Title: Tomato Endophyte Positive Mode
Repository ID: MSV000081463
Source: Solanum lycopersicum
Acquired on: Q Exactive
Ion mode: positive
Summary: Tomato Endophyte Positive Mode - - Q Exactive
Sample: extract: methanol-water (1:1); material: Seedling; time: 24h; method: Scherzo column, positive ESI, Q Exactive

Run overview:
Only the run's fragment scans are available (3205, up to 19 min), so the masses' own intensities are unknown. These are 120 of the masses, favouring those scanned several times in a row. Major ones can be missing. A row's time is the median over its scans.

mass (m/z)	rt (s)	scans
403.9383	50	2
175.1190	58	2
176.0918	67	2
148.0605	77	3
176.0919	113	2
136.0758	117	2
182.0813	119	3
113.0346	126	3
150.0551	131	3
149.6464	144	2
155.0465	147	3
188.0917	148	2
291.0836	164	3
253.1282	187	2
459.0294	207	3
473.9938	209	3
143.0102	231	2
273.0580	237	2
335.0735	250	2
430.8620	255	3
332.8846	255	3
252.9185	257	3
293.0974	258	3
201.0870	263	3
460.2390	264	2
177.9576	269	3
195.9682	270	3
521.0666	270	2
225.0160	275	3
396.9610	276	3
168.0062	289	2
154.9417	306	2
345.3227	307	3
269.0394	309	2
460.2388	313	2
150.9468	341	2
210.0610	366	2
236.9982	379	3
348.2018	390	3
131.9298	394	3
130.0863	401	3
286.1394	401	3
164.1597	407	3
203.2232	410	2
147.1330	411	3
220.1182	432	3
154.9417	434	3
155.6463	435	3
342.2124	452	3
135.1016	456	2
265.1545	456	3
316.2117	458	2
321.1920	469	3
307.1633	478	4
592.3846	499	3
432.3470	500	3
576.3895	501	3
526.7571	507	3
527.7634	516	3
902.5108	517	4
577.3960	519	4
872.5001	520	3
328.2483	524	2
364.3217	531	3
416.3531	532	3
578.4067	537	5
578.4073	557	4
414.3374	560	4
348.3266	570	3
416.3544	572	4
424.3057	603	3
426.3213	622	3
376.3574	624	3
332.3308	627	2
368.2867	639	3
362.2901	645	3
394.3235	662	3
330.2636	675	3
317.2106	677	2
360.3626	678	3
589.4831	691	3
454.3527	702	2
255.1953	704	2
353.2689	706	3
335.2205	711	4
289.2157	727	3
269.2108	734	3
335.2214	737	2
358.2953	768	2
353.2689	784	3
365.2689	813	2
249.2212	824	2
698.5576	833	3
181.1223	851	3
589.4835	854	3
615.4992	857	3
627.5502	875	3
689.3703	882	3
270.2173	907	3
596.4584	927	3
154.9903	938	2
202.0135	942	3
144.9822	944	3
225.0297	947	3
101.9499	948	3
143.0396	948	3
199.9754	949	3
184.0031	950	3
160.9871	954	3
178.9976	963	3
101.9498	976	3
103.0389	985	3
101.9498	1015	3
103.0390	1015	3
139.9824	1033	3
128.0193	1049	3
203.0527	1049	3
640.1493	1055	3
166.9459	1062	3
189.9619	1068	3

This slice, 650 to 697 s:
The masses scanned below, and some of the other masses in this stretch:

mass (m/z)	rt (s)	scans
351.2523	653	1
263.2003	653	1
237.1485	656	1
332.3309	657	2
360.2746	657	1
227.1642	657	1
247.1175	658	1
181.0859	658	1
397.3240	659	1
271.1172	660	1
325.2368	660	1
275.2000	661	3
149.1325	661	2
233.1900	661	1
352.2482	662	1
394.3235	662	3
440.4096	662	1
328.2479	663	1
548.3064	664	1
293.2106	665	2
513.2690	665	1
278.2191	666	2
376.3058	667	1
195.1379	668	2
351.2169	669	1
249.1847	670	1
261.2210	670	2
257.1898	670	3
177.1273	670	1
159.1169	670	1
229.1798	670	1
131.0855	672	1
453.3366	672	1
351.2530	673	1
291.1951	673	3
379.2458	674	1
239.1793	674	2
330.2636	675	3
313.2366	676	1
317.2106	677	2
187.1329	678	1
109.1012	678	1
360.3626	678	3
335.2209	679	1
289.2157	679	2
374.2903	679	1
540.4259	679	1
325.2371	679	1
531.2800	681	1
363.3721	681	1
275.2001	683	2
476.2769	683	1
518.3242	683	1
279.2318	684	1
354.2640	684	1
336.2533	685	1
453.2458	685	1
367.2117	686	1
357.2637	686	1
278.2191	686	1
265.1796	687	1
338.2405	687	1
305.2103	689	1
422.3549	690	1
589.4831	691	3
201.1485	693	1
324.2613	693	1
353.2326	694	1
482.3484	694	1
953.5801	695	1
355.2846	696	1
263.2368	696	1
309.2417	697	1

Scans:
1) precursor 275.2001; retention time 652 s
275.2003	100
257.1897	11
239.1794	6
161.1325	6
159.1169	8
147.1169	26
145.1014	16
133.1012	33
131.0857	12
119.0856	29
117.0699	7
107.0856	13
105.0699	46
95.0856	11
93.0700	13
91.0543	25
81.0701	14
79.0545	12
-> Composition C18H27O2+; not identified further. Estimated probability 1.00. Class: Fatty Acyls.
Assigned peaks:
m/z 275.2003 C18H27O2+ precursor
m/z 257.1897 C18H25O+
m/z 239.1794 C18H23+
m/z 161.1325 C12H17+
m/z 159.1169 C12H15+
m/z 147.1169 C11H15+
m/z 145.1014 C11H13+
m/z 133.1012 C10H13+
m/z 131.0857 C10H11+
m/z 119.0856 C9H11+
m/z 117.0699 C9H9+
m/z 107.0856 C8H11+
m/z 105.0699 C8H9+
m/z 95.0856 C7H11+
m/z 93.0700 C7H9+
m/z 91.0543 C7H7+
m/z 81.0701 C6H9+
m/z 79.0545 C6H7+

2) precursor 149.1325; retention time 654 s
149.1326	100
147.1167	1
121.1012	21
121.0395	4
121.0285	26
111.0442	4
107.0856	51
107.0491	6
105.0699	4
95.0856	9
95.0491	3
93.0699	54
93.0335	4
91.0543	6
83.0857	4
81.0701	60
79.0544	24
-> Composition C11H17+; not identified further. Estimated probability 1.00.
Assigned peaks:
m/z 149.1326 C11H17+ precursor
m/z 121.1012 C9H13+
m/z 107.0856 C8H11+
m/z 105.0699 C8H9+
m/z 95.0856 C7H11+
m/z 93.0699 C7H9+
m/z 91.0543 C7H7+
m/z 83.0857 C6H11+
m/z 81.0701 C6H9+
m/z 79.0544 C6H7+

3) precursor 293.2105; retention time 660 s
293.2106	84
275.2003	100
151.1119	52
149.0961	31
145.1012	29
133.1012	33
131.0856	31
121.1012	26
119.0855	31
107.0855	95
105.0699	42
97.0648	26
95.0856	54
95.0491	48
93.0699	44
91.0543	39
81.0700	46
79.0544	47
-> Composition C18H29O3+; not identified further. Estimated probability 1.00. Class: Fatty Acyls.
Assigned peaks:
m/z 293.2106 C18H29O3+ precursor
m/z 275.2003 C18H27O2+
m/z 151.1119 C10H15O+
m/z 149.0961 C10H13O+
m/z 145.1012 C11H13+
m/z 133.1012 C10H13+
m/z 131.0856 C10H11+
m/z 121.1012 C9H13+
m/z 119.0855 C9H11+
m/z 107.0855 C8H11+
m/z 105.0699 C8H9+
m/z 97.0648 C6H9O+
m/z 95.0856 C7H11+
m/z 95.0491 C6H7O+
m/z 93.0699 C7H9+
m/z 91.0543 C7H7+
m/z 81.0700 C6H9+
m/z 79.0544 C6H7+

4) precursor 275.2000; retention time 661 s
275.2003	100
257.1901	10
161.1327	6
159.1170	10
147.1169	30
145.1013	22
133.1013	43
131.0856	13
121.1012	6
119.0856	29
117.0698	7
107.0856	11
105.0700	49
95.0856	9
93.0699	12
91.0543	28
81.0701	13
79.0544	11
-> Composition C18H27O2+; not identified further. Estimated probability 1.00. Class: Fatty Acyls.
Assigned peaks:
m/z 275.2003 C18H27O2+ precursor
m/z 257.1901 C18H25O+
m/z 161.1327 C12H17+
m/z 159.1170 C12H15+
m/z 147.1169 C11H15+
m/z 145.1013 C11H13+
m/z 133.1013 C10H13+
m/z 131.0856 C10H11+
m/z 121.1012 C9H13+
m/z 119.0856 C9H11+
m/z 117.0698 C9H9+
m/z 107.0856 C8H11+
m/z 105.0700 C8H9+
m/z 95.0856 C7H11+
m/z 93.0699 C7H9+
m/z 91.0543 C7H7+
m/z 81.0701 C6H9+
m/z 79.0544 C6H7+

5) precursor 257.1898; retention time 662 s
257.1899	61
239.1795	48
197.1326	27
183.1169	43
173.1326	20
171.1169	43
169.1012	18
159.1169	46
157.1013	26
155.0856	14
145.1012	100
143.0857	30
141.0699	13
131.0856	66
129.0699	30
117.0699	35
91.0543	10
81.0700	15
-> Composition C18H25O+; not identified further. Estimated probability 1.00.
Assigned peaks:
m/z 257.1899 C18H25O+ precursor
m/z 239.1795 C18H23+
m/z 197.1326 C15H17+
m/z 183.1169 C14H15+
m/z 173.1326 C13H17+
m/z 171.1169 C13H15+
m/z 169.1012 C13H13+
m/z 159.1169 C12H15+
m/z 157.1013 C12H13+
m/z 155.0856 C12H11+
m/z 145.1012 C11H13+
m/z 143.0857 C11H11+
m/z 141.0699 C11H9+
m/z 131.0856 C10H11+
m/z 129.0699 C10H9+
m/z 117.0699 C9H9+
m/z 91.0543 C7H7+
m/z 81.0700 C6H9+

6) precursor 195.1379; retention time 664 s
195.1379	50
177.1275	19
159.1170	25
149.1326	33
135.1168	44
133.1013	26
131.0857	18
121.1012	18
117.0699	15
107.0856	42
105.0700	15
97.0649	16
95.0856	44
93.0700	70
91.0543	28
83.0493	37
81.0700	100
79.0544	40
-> Composition C12H19O2+; not identified further. Possibly formed in the source. Estimated probability 1.00.
Assigned peaks:
m/z 195.1379 C12H19O2+ precursor
m/z 177.1275 C12H17O+
m/z 159.1170 C12H15+
m/z 149.1326 C11H17+
m/z 135.1168 C10H15+
m/z 133.1013 C10H13+
m/z 131.0857 C10H11+
m/z 121.1012 C9H13+
m/z 117.0699 C9H9+
m/z 107.0856 C8H11+
m/z 105.0700 C8H9+
m/z 97.0649 C6H9O+
m/z 95.0856 C7H11+
m/z 93.0700 C7H9+
m/z 91.0543 C7H7+
m/z 83.0493 C5H7O+
m/z 81.0700 C6H9+
m/z 79.0544 C6H7+

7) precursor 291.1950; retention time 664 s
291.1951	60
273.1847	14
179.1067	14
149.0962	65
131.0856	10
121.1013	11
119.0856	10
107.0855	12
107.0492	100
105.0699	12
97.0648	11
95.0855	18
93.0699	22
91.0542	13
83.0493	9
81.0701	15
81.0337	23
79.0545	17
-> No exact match. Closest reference: FA 18:3;O ([M+H-H2O]+ 277.2162), shifted by +13.9793 (+O -H2). That gives C18H27O3+. Reads as CH2 oxidized to a carbonyl. Treat the relationship as a lead only.
Assigned peaks:
m/z 291.1951 C18H27O3+ precursor
m/z 273.1847 C18H25O2+
m/z 149.0962 C10H13O+
m/z 131.0856 C10H11+
m/z 121.1013 C9H13+
m/z 119.0856 C9H11+
m/z 107.0855 C8H11+
m/z 107.0492 C7H7O+
m/z 105.0699 C8H9+
m/z 97.0648 C6H9O+
m/z 95.0855 C7H11+
m/z 93.0699 C7H9+
m/z 91.0542 C7H7+
m/z 83.0493 C5H7O+
m/z 81.0701 C6H9+
m/z 81.0337 C5H5O+
m/z 79.0545 C6H7+

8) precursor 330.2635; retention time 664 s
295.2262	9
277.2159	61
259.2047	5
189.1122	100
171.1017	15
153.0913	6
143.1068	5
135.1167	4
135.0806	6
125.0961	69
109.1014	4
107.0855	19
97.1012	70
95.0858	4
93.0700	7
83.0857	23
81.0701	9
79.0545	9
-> Composition C18H36NO4+; not identified further. Estimated probability 1.00. Class: Fatty Acyls.
Assigned peaks:
m/z 295.2262 C18H31O3+
m/z 277.2159 C18H29O2+
m/z 259.2047 C18H27O+
m/z 189.1122 C9H17O4+
m/z 171.1017 C9H15O3+
m/z 153.0913 C9H13O2+
m/z 143.1068 C8H15O2+
m/z 135.1167 C10H15+
m/z 135.0806 C9H11O+
m/z 125.0961 C8H13O+
m/z 109.1014 C8H13+
m/z 107.0855 C8H11+
m/z 97.1012 C7H13+
m/z 93.0700 C7H9+
m/z 83.0857 C6H11+
m/z 81.0701 C6H9+
m/z 79.0545 C6H7+

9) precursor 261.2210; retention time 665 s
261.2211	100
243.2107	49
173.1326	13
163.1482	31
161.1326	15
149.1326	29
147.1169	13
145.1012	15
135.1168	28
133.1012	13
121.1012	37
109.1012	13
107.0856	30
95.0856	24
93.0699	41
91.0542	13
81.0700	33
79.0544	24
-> Composition C18H29O+; not identified further. Estimated probability 1.00.
Assigned peaks:
m/z 261.2211 C18H29O+ precursor
m/z 243.2107 C18H27+
m/z 173.1326 C13H17+
m/z 163.1482 C12H19+
m/z 161.1326 C12H17+
m/z 149.1326 C11H17+
m/z 147.1169 C11H15+
m/z 145.1012 C11H13+
m/z 135.1168 C10H15+
m/z 133.1012 C10H13+
m/z 121.1012 C9H13+
m/z 109.1012 C8H13+
m/z 107.0856 C8H11+
m/z 95.0856 C7H11+
m/z 93.0699 C7H9+
m/z 91.0542 C7H7+
m/z 81.0700 C6H9+
m/z 79.0544 C6H7+

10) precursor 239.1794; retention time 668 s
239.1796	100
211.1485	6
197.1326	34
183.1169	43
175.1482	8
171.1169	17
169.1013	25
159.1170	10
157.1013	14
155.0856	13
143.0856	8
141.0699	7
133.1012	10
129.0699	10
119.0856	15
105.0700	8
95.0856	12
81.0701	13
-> Composition C18H23+; not identified further. Estimated probability 0.96.
Assigned peaks:
m/z 239.1796 C18H23+ precursor
m/z 211.1485 C16H19+
m/z 197.1326 C15H17+
m/z 183.1169 C14H15+
m/z 175.1482 C13H19+
m/z 171.1169 C13H15+
m/z 169.1013 C13H13+
m/z 159.1170 C12H15+
m/z 157.1013 C12H13+
m/z 155.0856 C12H11+
m/z 143.0856 C11H11+
m/z 141.0699 C11H9+
m/z 133.1012 C10H13+
m/z 129.0699 C10H9+
m/z 119.0856 C9H11+
m/z 105.0700 C8H9+
m/z 95.0856 C7H11+
m/z 81.0701 C6H9+

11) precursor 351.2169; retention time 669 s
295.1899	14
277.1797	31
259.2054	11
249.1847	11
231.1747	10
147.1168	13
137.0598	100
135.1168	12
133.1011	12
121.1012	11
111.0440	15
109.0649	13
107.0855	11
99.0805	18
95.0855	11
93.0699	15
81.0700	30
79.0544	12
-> Composition C20H31O5+; not identified further. Estimated probability 0.99.
Assigned peaks:
m/z 295.1899 C17H27O4+
m/z 277.1797 C17H25O3+
m/z 259.2054 C18H27O+
m/z 249.1847 C16H25O2+
m/z 231.1747 C16H23O+
m/z 147.1168 C11H15+
m/z 137.0598 C8H9O2+
m/z 135.1168 C10H15+
m/z 133.1011 C10H13+
m/z 121.1012 C9H13+
m/z 111.0440 C6H7O2+
m/z 109.0649 C7H9O+
m/z 107.0855 C8H11+
m/z 99.0805 C6H11O+
m/z 95.0855 C7H11+
m/z 93.0699 C7H9+
m/z 81.0700 C6H9+
m/z 79.0544 C6H7+

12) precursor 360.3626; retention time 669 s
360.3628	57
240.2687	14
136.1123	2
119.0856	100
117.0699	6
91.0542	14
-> Composition C25H46N+; not identified further. Estimated probability 1.00. Class: Benzene and substituted derivatives.
Assigned peaks:
m/z 360.3628 C25H46N+ precursor
m/z 240.2687 C16H34N+
m/z 119.0856 C9H11+
m/z 117.0699 C9H9+
m/z 91.0542 C7H7+

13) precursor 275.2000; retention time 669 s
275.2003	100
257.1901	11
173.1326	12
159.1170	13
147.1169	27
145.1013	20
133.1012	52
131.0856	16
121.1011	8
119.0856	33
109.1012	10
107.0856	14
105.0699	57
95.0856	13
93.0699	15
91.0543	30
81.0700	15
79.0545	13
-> Composition C18H27O2+; not identified further. Estimated probability 1.00. Class: Fatty Acyls.
Assigned peaks:
m/z 275.2003 C18H27O2+ precursor
m/z 257.1901 C18H25O+
m/z 173.1326 C13H17+
m/z 159.1170 C12H15+
m/z 147.1169 C11H15+
m/z 145.1013 C11H13+
m/z 133.1012 C10H13+
m/z 131.0856 C10H11+
m/z 121.1011 C9H13+
m/z 119.0856 C9H11+
m/z 109.1012 C8H13+
m/z 107.0856 C8H11+
m/z 105.0699 C8H9+
m/z 95.0856 C7H11+
m/z 93.0699 C7H9+
m/z 91.0543 C7H7+
m/z 81.0700 C6H9+
m/z 79.0545 C6H7+

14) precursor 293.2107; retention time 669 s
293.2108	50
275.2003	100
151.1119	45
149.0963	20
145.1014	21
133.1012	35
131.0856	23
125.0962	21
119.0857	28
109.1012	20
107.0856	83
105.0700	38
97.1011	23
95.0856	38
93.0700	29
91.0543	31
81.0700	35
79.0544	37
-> Composition C18H29O3+; not identified further. Estimated probability 1.00.
Assigned peaks:
m/z 293.2108 C18H29O3+ precursor
m/z 275.2003 C18H27O2+
m/z 151.1119 C10H15O+
m/z 149.0963 C10H13O+
m/z 145.1014 C11H13+
m/z 133.1012 C10H13+
m/z 131.0856 C10H11+
m/z 125.0962 C8H13O+
m/z 119.0857 C9H11+
m/z 109.1012 C8H13+
m/z 107.0856 C8H11+
m/z 105.0700 C8H9+
m/z 97.1011 C7H13+
m/z 95.0856 C7H11+
m/z 93.0700 C7H9+
m/z 91.0543 C7H7+
m/z 81.0700 C6H9+
m/z 79.0544 C6H7+

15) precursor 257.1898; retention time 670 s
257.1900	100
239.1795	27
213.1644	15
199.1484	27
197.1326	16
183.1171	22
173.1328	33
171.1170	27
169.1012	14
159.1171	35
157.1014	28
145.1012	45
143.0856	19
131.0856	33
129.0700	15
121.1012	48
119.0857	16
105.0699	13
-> Composition C18H25O+; not identified further. Estimated probability 1.00. Class: Prenol lipids.
Assigned peaks:
m/z 257.1900 C18H25O+ precursor
m/z 239.1795 C18H23+
m/z 213.1644 C16H21+
m/z 199.1484 C15H19+
m/z 197.1326 C15H17+
m/z 183.1171 C14H15+
m/z 173.1328 C13H17+
m/z 171.1170 C13H15+
m/z 169.1012 C13H13+
m/z 159.1171 C12H15+
m/z 157.1014 C12H13+
m/z 145.1012 C11H13+
m/z 143.0856 C11H11+
m/z 131.0856 C10H11+
m/z 129.0700 C10H9+
m/z 121.1012 C9H13+
m/z 119.0857 C9H11+
m/z 105.0699 C8H9+

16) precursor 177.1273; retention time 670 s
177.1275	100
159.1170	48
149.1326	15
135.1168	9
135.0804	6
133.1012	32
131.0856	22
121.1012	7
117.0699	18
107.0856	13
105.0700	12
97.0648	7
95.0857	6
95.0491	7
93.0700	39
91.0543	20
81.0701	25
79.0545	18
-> Composition C12H17O+; not identified further. Estimated probability 1.00.
Assigned peaks:
m/z 177.1275 C12H17O+ precursor
m/z 159.1170 C12H15+
m/z 149.1326 C11H17+
m/z 135.1168 C10H15+
m/z 135.0804 C9H11O+
m/z 133.1012 C10H13+
m/z 131.0856 C10H11+
m/z 121.1012 C9H13+
m/z 117.0699 C9H9+
m/z 107.0856 C8H11+
m/z 105.0700 C8H9+
m/z 97.0648 C6H9O+
m/z 95.0857 C7H11+
m/z 95.0491 C6H7O+
m/z 93.0700 C7H9+
m/z 91.0543 C7H7+
m/z 81.0701 C6H9+
m/z 79.0545 C6H7+

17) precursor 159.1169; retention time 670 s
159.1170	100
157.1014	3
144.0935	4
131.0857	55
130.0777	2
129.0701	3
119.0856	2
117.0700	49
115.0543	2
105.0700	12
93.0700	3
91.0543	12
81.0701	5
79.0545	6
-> Composition C12H15+; not identified further. Estimated probability 1.00.
Assigned peaks:
m/z 159.1170 C12H15+ precursor
m/z 131.0857 C10H11+
m/z 129.0701 C10H9+
m/z 117.0700 C9H9+
m/z 105.0700 C8H9+
m/z 93.0700 C7H9+
m/z 91.0543 C7H7+
m/z 81.0701 C6H9+
m/z 79.0545 C6H7+

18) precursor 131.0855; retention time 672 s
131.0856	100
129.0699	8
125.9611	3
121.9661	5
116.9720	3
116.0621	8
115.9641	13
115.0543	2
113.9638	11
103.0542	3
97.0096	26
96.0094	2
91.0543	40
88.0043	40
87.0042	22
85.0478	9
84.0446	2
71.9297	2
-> Ion formula probably C10H11+.

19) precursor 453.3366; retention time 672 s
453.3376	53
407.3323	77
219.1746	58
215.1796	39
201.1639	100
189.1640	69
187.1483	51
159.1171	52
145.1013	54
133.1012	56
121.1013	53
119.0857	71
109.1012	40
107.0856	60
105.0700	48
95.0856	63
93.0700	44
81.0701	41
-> Formula only (level 4): ion C30H45O3+; adduct uncertain.
Assigned peaks:
m/z 453.3376 C30H45O3+ precursor
m/z 407.3323 C29H43O+
m/z 219.1746 C15H23O+
m/z 215.1796 C16H23+
m/z 201.1639 C15H21+
m/z 189.1640 C14H21+
m/z 187.1483 C14H19+
m/z 159.1171 C12H15+
m/z 145.1013 C11H13+
m/z 133.1012 C10H13+
m/z 121.1013 C9H13+
m/z 119.0857 C9H11+
m/z 109.1012 C8H13+
m/z 107.0856 C8H11+
m/z 105.0700 C8H9+
m/z 95.0856 C7H11+
m/z 93.0700 C7H9+
m/z 81.0701 C6H9+

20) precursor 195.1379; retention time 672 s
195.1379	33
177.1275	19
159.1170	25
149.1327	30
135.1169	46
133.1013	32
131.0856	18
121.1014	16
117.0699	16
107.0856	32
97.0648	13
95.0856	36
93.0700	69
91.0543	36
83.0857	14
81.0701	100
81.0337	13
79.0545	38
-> Composition C12H19O2+; not identified further. Possibly formed in the source. Estimated probability 1.00.
Assigned peaks:
m/z 195.1379 C12H19O2+ precursor
m/z 177.1275 C12H17O+
m/z 159.1170 C12H15+
m/z 149.1327 C11H17+
m/z 135.1169 C10H15+
m/z 133.1013 C10H13+
m/z 131.0856 C10H11+
m/z 121.1014 C9H13+
m/z 117.0699 C9H9+
m/z 107.0856 C8H11+
m/z 97.0648 C6H9O+
m/z 95.0856 C7H11+
m/z 93.0700 C7H9+
m/z 91.0543 C7H7+
m/z 83.0857 C6H11+
m/z 81.0701 C6H9+
m/z 81.0337 C5H5O+
m/z 79.0545 C6H7+

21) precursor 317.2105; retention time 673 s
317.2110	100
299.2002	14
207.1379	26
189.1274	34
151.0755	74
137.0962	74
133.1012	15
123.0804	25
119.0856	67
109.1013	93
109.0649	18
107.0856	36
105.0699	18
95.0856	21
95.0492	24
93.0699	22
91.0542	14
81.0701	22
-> Level 3: related to the [M+H-H2O]+ ion of FA 18:4+1O, CCC=CCC1C(=O)C=CC1CCCCCCCC(=O)O, with +C2H2O (+42.0106 Da). That gives C20H29O3+. Treat the relationship as a lead only.
Assigned peaks:
m/z 317.2110 C20H29O3+ precursor
m/z 299.2002 C20H27O2+
m/z 207.1379 C13H19O2+
m/z 189.1274 C13H17O+
m/z 151.0755 C9H11O2+
m/z 137.0962 C9H13O+
m/z 133.1012 C10H13+
m/z 123.0804 C8H11O+
m/z 119.0856 C9H11+
m/z 109.1013 C8H13+
m/z 109.0649 C7H9O+
m/z 107.0856 C8H11+
m/z 105.0699 C8H9+
m/z 95.0856 C7H11+
m/z 95.0492 C6H7O+
m/z 93.0699 C7H9+
m/z 91.0542 C7H7+
m/z 81.0701 C6H9+

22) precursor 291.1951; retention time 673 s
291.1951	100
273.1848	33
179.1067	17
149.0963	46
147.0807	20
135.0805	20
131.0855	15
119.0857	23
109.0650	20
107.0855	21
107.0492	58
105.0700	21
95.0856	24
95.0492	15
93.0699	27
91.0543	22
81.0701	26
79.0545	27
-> Composition C18H27O3+; not identified further. Estimated probability 1.00.
Assigned peaks:
m/z 291.1951 C18H27O3+ precursor
m/z 273.1848 C18H25O2+
m/z 179.1067 C11H15O2+
m/z 149.0963 C10H13O+
m/z 147.0807 C10H11O+
m/z 135.0805 C9H11O+
m/z 131.0855 C10H11+
m/z 119.0857 C9H11+
m/z 109.0650 C7H9O+
m/z 107.0855 C8H11+
m/z 107.0492 C7H7O+
m/z 105.0700 C8H9+
m/z 95.0856 C7H11+
m/z 95.0492 C6H7O+
m/z 93.0699 C7H9+
m/z 91.0543 C7H7+
m/z 81.0701 C6H9+
m/z 79.0545 C6H7+

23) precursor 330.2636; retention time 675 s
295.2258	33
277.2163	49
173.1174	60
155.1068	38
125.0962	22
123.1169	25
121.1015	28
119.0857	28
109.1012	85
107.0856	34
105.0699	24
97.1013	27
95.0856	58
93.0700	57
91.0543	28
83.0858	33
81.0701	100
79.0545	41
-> Composition C18H36NO4+; not identified further. Estimated probability 1.00.
Assigned peaks:
m/z 295.2258 C18H31O3+
m/z 277.2163 C18H29O2+
m/z 173.1174 C9H17O3+
m/z 155.1068 C9H15O2+
m/z 125.0962 C8H13O+
m/z 123.1169 C9H15+
m/z 121.1015 C9H13+
m/z 119.0857 C9H11+
m/z 109.1012 C8H13+
m/z 107.0856 C8H11+
m/z 105.0699 C8H9+
m/z 97.1013 C7H13+
m/z 95.0856 C7H11+
m/z 93.0700 C7H9+
m/z 91.0543 C7H7+
m/z 83.0858 C6H11+
m/z 81.0701 C6H9+
m/z 79.0545 C6H7+

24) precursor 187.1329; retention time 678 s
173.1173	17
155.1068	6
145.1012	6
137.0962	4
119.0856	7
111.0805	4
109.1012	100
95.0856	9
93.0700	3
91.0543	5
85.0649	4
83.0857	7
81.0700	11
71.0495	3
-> Composition C10H19O3+; not identified further. Estimated probability 1.00. Class: Fatty Acyls.
Assigned peaks:
m/z 173.1173 C9H17O3+
m/z 155.1068 C9H15O2+
m/z 137.0962 C9H13O+
m/z 119.0856 C9H11+
m/z 109.1012 C8H13+
m/z 95.0856 C7H11+
m/z 91.0543 C7H7+
m/z 83.0857 C6H11+
m/z 81.0700 C6H9+

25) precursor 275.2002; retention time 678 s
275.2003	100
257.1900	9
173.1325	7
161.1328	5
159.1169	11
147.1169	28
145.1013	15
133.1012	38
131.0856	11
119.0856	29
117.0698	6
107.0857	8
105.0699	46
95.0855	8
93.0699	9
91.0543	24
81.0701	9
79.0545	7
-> Composition C18H27O2+; not identified further. Estimated probability 1.00.
Assigned peaks:
m/z 275.2003 C18H27O2+ precursor
m/z 257.1900 C18H25O+
m/z 173.1325 C13H17+
m/z 161.1328 C12H17+
m/z 159.1169 C12H15+
m/z 147.1169 C11H15+
m/z 145.1013 C11H13+
m/z 133.1012 C10H13+
m/z 131.0856 C10H11+
m/z 119.0856 C9H11+
m/z 117.0698 C9H9+
m/z 107.0857 C8H11+
m/z 105.0699 C8H9+
m/z 95.0855 C7H11+
m/z 93.0699 C7H9+
m/z 91.0543 C7H7+
m/z 81.0701 C6H9+
m/z 79.0545 C6H7+

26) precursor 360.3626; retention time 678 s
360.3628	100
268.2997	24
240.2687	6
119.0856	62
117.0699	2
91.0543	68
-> Composition C25H46N+; not identified further. Estimated probability 1.00. Class: Benzene and substituted derivatives.
Assigned peaks:
m/z 360.3628 C25H46N+ precursor
m/z 268.2997 C18H38N+
m/z 240.2687 C16H34N+
m/z 119.0856 C9H11+
m/z 91.0543 C7H7+

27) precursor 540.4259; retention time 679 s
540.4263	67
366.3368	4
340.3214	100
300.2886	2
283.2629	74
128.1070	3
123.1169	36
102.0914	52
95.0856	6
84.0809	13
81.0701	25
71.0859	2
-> Composition C31H58NO6+; not identified further. Estimated probability 0.99. Class: Fatty Acyls.
Assigned peaks:
m/z 540.4263 C31H58NO6+ precursor
m/z 366.3368 C23H44NO2+
m/z 340.3214 C21H42NO2+
m/z 283.2629 C18H35O2+
m/z 123.1169 C9H15+
m/z 102.0914 C5H12NO+
m/z 95.0856 C7H11+
m/z 84.0809 C5H10N+
m/z 81.0701 C6H9+

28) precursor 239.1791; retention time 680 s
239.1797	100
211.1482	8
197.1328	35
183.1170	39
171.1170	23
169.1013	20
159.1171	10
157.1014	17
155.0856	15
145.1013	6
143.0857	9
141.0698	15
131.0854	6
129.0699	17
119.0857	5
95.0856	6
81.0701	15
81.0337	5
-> Composition C18H23+; not identified further. Estimated probability 0.98.
Assigned peaks:
m/z 239.1797 C18H23+ precursor
m/z 211.1482 C16H19+
m/z 197.1328 C15H17+
m/z 183.1170 C14H15+
m/z 171.1170 C13H15+
m/z 169.1013 C13H13+
m/z 159.1171 C12H15+
m/z 157.1014 C12H13+
m/z 155.0856 C12H11+
m/z 145.1013 C11H13+
m/z 143.0857 C11H11+
m/z 141.0698 C11H9+
m/z 131.0854 C10H11+
m/z 129.0699 C10H9+
m/z 119.0857 C9H11+
m/z 95.0856 C7H11+
m/z 81.0701 C6H9+

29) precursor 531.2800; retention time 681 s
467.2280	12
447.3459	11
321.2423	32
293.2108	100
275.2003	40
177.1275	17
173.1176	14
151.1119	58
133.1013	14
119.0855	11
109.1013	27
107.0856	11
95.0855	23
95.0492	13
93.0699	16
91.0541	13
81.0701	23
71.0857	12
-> Composition C26H43O11+; not identified further. Estimated probability 0.98.
Assigned peaks:
m/z 467.2280 C24H35O9+
m/z 321.2423 C20H33O3+
m/z 293.2108 C18H29O3+
m/z 275.2003 C18H27O2+
m/z 177.1275 C12H17O+
m/z 173.1176 C9H17O3+
m/z 151.1119 C10H15O+
m/z 133.1013 C10H13+
m/z 119.0855 C9H11+
m/z 109.1013 C8H13+
m/z 107.0856 C8H11+
m/z 95.0855 C7H11+
m/z 95.0492 C6H7O+
m/z 93.0699 C7H9+
m/z 91.0541 C7H7+
m/z 81.0701 C6H9+
m/z 71.0857 C5H11+

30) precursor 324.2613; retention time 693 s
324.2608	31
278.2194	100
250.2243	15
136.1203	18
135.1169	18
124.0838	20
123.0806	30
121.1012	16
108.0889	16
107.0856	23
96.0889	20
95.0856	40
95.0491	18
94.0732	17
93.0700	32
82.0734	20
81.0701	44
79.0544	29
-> Losses from the precursor: C2H6O to 278.2194. Low-mass fragments fit 123.0806 C8H11O+, 121.1012 C9H13+, 107.0856 C8H11+, 95.0856 C7H11+, 95.0491 C6H7O+, 93.0700 C7H9+, 81.0701 C6H9+, 79.0544 C6H7+.

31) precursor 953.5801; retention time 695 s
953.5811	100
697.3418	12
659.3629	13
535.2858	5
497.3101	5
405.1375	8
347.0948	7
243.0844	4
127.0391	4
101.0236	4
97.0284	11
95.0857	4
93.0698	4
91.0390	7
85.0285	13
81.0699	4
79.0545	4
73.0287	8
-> Low-mass fragments fit 127.0391 C6H7O3+, 101.0236 C4H5O3+, 97.0284 C5H5O2+, 95.0857 C7H11+, 93.0698 C7H9+, 91.0390 C3H7O3+, 85.0285 C4H5O2+, 81.0699 C6H9+, 79.0545 C6H7+, 73.0287 C3H5O2+.

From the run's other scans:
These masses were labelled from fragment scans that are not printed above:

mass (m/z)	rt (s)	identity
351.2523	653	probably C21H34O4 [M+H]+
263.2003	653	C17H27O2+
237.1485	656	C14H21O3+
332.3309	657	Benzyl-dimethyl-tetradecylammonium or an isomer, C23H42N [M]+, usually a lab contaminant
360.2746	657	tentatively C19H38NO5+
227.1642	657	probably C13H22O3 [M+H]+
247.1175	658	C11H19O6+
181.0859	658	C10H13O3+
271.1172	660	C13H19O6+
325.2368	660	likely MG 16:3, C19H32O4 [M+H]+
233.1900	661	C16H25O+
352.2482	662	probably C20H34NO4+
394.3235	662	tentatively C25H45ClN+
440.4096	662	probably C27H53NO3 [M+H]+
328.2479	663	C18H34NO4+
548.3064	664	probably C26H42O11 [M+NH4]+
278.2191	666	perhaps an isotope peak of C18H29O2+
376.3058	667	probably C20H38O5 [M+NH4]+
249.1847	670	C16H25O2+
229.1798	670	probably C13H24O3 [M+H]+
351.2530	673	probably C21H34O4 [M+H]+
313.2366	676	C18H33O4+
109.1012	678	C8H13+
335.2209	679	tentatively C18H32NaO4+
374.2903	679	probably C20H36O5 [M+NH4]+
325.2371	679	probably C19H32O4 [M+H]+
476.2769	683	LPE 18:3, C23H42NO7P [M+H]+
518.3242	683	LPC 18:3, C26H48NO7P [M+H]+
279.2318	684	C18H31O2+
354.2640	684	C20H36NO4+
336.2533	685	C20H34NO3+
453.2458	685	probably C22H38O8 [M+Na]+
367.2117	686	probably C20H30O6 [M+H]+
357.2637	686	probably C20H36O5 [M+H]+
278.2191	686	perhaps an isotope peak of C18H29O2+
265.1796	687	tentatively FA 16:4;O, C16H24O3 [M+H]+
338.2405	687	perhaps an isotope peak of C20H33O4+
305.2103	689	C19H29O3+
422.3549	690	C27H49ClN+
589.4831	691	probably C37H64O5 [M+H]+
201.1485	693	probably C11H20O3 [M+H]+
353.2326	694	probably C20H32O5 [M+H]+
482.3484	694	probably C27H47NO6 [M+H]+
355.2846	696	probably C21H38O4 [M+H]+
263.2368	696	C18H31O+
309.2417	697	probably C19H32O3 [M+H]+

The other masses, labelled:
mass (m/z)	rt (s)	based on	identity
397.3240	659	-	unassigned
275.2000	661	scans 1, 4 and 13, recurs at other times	C18H27O2+ (perhaps background, or a peak's tail)
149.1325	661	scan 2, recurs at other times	C11H17+ (perhaps background, or a peak's tail)
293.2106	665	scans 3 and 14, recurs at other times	C18H29O3+ (perhaps background, or a peak's tail)
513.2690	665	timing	probably [M+H-H2O]+ of the molecule that gives 548.3064 (C26H42O11)
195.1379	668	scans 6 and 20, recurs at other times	C12H19O2+ (perhaps background, or a peak's tail)
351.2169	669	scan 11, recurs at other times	C20H31O5+ (perhaps background, or a peak's tail)
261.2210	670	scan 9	C18H29O+
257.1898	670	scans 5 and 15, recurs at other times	C18H25O+ (perhaps background, or a peak's tail)
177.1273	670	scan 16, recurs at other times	C12H17O+ (perhaps background, or a peak's tail)
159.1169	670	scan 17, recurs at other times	C12H15+ (perhaps background, or a peak's tail)
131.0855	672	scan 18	tentatively C10H11+
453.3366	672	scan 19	C30H45O3+
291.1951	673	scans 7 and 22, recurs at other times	C18H27O3+ (perhaps background, or a peak's tail)
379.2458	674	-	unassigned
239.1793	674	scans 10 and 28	C18H23+
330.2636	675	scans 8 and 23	C18H36NO4+
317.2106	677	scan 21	C20H29O3+
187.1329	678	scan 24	C10H19O3+
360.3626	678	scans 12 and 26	C25H46N+
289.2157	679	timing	probably [M+H-2H2O]+ of the molecule that gives 325.2371 (C19H32O4)
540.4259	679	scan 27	C31H58NO6+
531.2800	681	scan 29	C26H43O11+
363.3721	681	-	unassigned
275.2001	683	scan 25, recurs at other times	C18H27O2+ (perhaps background, or a peak's tail)
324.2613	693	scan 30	unassigned
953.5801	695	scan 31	unassigned

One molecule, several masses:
- At 664 s, 2 masses probably come from one molecule, C26H42O11: 548.3064 [M+NH4]+ and 513.2690 [M+H-H2O]+.
- At 679 s, 2 masses probably come from one molecule, C19H32O4: 325.2371 [M+H]+ and 289.2157 [M+H-2H2O]+.